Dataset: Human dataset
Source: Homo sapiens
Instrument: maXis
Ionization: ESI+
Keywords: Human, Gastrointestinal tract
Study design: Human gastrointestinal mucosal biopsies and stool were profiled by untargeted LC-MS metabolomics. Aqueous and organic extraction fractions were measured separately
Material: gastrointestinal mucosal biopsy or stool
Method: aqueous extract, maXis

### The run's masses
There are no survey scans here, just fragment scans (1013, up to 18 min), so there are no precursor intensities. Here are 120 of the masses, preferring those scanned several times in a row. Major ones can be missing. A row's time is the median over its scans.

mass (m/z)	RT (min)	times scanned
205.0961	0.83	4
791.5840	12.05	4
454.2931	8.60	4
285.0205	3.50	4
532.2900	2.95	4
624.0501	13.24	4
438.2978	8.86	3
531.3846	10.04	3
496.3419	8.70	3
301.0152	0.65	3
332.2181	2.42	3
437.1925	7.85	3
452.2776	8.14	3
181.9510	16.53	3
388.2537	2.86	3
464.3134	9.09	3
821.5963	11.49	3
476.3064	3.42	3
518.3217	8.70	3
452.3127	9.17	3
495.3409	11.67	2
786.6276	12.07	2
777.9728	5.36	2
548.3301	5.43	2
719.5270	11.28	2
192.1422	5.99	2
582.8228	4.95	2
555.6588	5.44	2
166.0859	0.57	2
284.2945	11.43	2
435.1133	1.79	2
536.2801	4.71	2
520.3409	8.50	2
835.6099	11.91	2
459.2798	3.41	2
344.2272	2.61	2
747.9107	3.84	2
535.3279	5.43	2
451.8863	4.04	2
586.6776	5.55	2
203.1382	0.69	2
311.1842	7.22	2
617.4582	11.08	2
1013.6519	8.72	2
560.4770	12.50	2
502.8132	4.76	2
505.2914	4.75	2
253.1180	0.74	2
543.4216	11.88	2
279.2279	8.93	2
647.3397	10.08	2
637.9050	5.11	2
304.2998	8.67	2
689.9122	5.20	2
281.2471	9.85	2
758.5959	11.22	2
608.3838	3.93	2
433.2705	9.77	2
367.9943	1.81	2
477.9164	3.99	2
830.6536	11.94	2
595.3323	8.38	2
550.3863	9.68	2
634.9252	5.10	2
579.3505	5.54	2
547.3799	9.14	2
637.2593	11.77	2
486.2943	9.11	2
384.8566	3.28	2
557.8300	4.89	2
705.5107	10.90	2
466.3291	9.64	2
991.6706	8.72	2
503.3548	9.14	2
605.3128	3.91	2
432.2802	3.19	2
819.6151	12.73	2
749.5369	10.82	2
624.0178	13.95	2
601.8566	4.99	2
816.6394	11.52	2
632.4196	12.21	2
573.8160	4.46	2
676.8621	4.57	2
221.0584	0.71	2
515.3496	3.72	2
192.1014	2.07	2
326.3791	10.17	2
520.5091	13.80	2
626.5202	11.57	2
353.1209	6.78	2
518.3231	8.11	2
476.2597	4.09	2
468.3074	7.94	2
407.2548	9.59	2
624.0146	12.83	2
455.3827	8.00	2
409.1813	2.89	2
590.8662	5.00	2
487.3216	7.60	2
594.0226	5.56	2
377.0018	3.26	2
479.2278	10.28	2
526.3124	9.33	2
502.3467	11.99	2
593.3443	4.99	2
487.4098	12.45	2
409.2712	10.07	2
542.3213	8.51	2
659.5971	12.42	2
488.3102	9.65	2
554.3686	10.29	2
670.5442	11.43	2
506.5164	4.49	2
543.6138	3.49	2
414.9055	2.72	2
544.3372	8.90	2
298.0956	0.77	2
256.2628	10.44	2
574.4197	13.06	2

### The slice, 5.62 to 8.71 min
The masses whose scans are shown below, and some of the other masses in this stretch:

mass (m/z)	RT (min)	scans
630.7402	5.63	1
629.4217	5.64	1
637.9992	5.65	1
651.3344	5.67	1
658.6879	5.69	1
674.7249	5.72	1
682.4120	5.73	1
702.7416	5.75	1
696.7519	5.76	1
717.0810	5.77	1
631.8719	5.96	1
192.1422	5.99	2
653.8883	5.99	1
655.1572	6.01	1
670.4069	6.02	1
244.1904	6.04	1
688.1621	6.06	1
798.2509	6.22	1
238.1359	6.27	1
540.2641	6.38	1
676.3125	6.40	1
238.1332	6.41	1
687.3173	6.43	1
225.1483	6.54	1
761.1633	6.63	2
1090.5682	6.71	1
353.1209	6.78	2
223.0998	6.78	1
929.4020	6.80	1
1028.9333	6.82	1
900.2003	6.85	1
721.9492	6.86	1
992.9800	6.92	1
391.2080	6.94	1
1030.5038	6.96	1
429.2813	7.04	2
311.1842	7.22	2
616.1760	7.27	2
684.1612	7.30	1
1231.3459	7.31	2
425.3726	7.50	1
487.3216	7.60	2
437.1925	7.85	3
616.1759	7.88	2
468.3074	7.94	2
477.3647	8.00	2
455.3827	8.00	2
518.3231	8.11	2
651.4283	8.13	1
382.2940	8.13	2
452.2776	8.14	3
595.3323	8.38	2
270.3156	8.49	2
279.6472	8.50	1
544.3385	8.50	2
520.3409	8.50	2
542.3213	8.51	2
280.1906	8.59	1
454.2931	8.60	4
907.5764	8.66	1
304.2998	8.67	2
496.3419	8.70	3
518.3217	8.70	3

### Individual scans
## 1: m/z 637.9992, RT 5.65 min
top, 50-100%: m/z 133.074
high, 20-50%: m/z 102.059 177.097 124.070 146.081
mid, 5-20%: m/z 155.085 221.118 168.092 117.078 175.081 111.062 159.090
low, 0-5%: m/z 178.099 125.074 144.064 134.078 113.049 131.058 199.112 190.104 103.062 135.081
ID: Small ions: 155.085 C12H11+, 146.081 C6H12NO3+.

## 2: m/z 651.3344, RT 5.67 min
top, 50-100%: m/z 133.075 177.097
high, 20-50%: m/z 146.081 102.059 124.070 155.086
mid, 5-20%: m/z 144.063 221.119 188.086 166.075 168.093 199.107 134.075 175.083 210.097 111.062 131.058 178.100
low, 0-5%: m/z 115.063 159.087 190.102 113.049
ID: Small ions: 155.086 C12H11+, 146.081 C6H12NO3+.

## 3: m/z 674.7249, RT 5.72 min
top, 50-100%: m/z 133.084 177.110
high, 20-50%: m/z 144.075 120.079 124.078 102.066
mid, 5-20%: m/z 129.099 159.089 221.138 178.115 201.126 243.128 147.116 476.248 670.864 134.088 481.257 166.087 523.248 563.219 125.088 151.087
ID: Small ions: 147.116 C11H15+, 144.075 C5H10N3O2+.

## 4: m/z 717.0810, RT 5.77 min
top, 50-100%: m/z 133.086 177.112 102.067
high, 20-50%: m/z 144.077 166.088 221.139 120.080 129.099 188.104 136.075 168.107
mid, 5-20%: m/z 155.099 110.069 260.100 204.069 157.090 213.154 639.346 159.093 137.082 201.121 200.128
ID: Small ions: 120.080 C8H10N+.

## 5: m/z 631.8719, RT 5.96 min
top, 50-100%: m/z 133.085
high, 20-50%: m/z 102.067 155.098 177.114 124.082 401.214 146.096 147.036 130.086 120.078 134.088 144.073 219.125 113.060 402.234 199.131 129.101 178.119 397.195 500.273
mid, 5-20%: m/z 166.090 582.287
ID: Small ions: 146.096 C10H12N+, 113.060 C6H9O2+.

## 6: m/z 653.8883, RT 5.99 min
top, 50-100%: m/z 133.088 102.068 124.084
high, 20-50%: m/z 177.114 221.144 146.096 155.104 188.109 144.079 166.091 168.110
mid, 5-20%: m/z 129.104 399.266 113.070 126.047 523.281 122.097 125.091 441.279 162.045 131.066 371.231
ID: Small ions: 146.096 C10H12N+, 122.097 C8H12N+.

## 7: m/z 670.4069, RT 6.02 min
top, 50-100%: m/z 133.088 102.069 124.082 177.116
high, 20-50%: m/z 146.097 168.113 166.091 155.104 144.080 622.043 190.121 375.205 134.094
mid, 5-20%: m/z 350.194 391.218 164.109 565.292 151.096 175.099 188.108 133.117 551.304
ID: Small ions: 146.097 C10H12N+.

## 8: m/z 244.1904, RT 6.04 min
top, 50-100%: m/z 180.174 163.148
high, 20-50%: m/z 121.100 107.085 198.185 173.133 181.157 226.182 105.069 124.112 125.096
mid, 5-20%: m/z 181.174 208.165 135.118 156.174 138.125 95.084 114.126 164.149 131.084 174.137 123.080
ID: Ion C13H26NO3+, likely [M+H]+ of C13H25NO3; structure open. (p = 0.94). Class: Fatty Acyls.
Possible structures for C13H25NO3 [M+H]+ (probability): 13-amino-13-oxotridecanoic acid, NC(=O)CCCCCCCCCCCC(=O)O (in silico) 18% | 12-(methylamino)-12-oxododecanoic acid, CNC(=O)CCCCCCCCCCC(=O)O 3% | other 79%

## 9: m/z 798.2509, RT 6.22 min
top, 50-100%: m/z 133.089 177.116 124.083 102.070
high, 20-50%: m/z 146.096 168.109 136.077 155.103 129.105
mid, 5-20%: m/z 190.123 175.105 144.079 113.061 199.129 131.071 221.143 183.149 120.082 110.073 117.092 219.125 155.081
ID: Small ions: 146.096 C10H12N+, 113.061 C6H9O2+.

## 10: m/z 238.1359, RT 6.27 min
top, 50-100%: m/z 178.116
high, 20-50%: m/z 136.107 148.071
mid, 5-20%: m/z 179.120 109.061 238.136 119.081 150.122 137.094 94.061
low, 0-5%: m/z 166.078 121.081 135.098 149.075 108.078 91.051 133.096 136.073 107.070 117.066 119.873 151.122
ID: Losses from the precursor: C2H4O2 to 178.116.

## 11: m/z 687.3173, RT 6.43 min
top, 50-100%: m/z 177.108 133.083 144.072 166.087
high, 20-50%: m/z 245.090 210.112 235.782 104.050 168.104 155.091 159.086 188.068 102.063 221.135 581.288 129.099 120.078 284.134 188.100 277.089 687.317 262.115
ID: Level 4: C34H39FN10O5 | [M+H]+.

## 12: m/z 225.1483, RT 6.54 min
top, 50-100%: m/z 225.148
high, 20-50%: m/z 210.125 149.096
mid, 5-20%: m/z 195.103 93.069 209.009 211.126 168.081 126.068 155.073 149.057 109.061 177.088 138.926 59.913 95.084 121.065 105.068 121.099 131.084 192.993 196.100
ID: Best ion formula, uncertain: C13H21O3+.

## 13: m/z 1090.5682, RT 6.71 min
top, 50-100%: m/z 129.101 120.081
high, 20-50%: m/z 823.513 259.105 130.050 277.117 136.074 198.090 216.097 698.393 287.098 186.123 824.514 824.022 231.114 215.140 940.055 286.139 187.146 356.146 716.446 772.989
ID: Small ions: 130.050 C5H8NO3+, 120.081 C8H10N+.

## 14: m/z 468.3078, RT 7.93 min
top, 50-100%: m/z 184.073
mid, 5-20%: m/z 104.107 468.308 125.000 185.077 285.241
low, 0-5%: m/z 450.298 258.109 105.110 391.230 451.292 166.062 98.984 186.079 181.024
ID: [M+H]+ of LPC 14:0, C22H46NO7P (rule-based lipid annotation).

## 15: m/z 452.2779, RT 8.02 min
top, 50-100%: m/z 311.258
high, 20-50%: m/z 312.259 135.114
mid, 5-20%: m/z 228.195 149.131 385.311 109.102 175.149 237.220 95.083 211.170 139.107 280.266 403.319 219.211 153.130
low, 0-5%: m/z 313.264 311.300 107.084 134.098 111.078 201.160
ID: LPE 16:1, C21H42NO7P, [M+H]+; lysophosphatidylethanolamine by its class-specific fragments.

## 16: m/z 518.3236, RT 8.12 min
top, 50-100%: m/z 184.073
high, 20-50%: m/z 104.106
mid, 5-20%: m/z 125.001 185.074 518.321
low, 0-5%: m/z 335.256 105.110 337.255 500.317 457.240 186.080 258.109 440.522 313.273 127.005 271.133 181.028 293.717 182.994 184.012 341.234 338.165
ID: lysophosphatidylcholine; LPC 18:3; C26H48NO7P; [M+H]+.

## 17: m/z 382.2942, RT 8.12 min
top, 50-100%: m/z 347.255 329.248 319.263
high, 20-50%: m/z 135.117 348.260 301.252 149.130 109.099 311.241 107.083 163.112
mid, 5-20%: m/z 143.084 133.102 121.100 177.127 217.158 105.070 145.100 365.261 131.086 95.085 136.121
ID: Ion formula C22H40NO4+; adduct and structure open. (p = 0.96)

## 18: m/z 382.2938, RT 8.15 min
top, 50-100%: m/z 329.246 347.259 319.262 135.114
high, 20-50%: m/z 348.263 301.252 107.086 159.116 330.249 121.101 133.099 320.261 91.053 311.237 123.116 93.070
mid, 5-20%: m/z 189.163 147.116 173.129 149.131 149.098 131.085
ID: Ion formula C22H40NO4+; adduct and structure open. (p = 0.96)

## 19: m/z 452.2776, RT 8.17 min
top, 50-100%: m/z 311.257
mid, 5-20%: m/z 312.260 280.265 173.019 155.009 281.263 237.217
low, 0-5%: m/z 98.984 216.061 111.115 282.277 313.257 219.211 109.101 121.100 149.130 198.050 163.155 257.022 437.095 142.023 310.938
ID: Level 3: LPE 16:1 | C21H42NO7P | [M+H]+.

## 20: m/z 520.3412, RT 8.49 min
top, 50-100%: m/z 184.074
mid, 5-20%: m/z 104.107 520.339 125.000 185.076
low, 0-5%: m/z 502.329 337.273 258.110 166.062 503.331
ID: Fragments are those of a lysophosphatidylcholine. Mass fits LPC 18:2, C26H50NO7P, as [M+H]+.

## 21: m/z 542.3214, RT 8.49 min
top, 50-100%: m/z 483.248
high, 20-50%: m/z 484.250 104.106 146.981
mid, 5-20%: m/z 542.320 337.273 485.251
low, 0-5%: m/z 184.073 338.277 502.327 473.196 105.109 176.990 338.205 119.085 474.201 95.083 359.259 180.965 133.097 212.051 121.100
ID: Comes out with scan 20, and together they fit one molecule, C26H50NO7P, as [M+H]+ there and [M+Na]+ here. So this ion is probably C26H50NNaO7P+.

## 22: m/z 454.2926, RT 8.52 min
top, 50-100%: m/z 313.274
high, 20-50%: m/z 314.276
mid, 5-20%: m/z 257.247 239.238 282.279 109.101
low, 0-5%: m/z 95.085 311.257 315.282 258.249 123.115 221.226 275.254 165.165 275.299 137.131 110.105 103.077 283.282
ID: [M+H]+ of LPE 16:0, C21H44NO7P (rule-based lipid annotation).

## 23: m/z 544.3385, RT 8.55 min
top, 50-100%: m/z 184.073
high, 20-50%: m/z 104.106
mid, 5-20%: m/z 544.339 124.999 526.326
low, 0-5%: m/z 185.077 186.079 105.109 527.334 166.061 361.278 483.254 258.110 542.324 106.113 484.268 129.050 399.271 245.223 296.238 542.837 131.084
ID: Lipid: LPC 20:4 (C28H50NO7P, [M+H]+).

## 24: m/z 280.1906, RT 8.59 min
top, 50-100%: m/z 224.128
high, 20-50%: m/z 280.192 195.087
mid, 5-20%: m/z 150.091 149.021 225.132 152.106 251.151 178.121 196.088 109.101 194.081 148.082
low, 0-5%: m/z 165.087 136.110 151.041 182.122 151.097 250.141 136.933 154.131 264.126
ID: Ion C16H26NO3+, likely [M+H]+ of C16H25NO3; structure open. (p = 0.91)

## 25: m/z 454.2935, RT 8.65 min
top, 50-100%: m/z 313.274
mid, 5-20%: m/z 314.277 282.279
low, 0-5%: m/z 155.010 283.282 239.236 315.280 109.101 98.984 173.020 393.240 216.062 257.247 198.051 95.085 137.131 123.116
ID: lysophosphatidylethanolamine; LPE 16:0; C21H44NO7P; [M+H]+. The spectrum gives chain length, not branching or attachment site.

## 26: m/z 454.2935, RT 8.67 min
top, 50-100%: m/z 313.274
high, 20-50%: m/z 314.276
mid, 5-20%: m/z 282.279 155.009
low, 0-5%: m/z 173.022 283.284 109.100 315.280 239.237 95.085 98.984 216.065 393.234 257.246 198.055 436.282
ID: LPE 16:0, C21H44NO7P, [M+H]+; lysophosphatidylethanolamine by its class-specific fragments.

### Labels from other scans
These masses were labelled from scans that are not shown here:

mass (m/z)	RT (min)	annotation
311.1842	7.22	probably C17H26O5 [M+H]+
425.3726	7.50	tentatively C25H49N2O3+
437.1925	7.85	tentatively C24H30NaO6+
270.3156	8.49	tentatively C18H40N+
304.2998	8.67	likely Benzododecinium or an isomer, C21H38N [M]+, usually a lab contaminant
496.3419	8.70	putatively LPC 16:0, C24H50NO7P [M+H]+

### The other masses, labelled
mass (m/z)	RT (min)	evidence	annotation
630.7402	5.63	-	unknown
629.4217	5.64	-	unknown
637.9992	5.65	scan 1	unknown
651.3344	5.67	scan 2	unknown
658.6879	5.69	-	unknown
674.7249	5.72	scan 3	unknown
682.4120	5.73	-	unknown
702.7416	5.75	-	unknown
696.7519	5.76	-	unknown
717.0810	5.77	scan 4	unknown
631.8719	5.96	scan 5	unknown
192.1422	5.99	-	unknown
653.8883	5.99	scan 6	unknown
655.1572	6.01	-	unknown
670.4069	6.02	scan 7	unknown
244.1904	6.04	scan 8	probably C13H25NO3 [M+H]+
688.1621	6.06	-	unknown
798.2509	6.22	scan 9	unknown
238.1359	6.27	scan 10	unknown
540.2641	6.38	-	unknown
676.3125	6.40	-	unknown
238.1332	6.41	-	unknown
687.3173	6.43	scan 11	probably C34H39FN10O5 [M+H]+
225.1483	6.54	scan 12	tentatively C13H21O3+
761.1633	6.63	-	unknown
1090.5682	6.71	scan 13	unknown
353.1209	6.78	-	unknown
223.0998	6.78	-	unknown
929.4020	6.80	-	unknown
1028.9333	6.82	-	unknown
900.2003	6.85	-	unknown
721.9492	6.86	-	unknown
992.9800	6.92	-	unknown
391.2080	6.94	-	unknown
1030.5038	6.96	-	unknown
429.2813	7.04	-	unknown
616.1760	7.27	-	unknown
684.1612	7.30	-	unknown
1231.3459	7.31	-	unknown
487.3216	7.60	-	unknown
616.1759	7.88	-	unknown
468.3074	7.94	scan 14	LPC 14:0, C22H46NO7P [M+H]+
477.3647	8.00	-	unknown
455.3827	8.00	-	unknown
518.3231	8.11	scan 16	LPC 18:3, C26H48NO7P [M+H]+
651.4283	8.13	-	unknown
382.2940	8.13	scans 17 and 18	C22H40NO4+
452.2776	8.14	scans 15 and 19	LPE 16:1, C21H42NO7P [M+H]+
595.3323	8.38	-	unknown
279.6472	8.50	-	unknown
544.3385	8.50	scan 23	LPC 20:4, C28H50NO7P [M+H]+
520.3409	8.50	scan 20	LPC 18:2, C26H50NO7P [M+H]+
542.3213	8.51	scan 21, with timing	probably [M+Na]+ of the molecule that gives 520.3409 (LPC 18:2)
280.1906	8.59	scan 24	probably C16H25NO3 [M+H]+
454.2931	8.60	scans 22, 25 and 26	LPE 16:0, C21H44NO7P [M+H]+
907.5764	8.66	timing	probably [2M+H]+ of the molecule that gives 454.2931 (LPE 16:0)
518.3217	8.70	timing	probably [M+Na]+ of the molecule that gives 496.3419 (putatively LPC 16:0)

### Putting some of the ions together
- At 8.50 min, 2 masses probably come from one molecule, LPC 18:2 (C26H50NO7P): 520.3409 [M+H]+ and 542.3213 [M+Na]+.
- At 8.60 min, 2 masses probably come from one molecule, LPE 16:0 (C21H44NO7P): 454.2931 [M+H]+ and 907.5764 [2M+H]+.
- At 8.70 min, 2 masses probably come from one molecule, putatively LPC 16:0 (C24H50NO7P): 496.3419 [M+H]+ and 518.3217 [M+Na]+.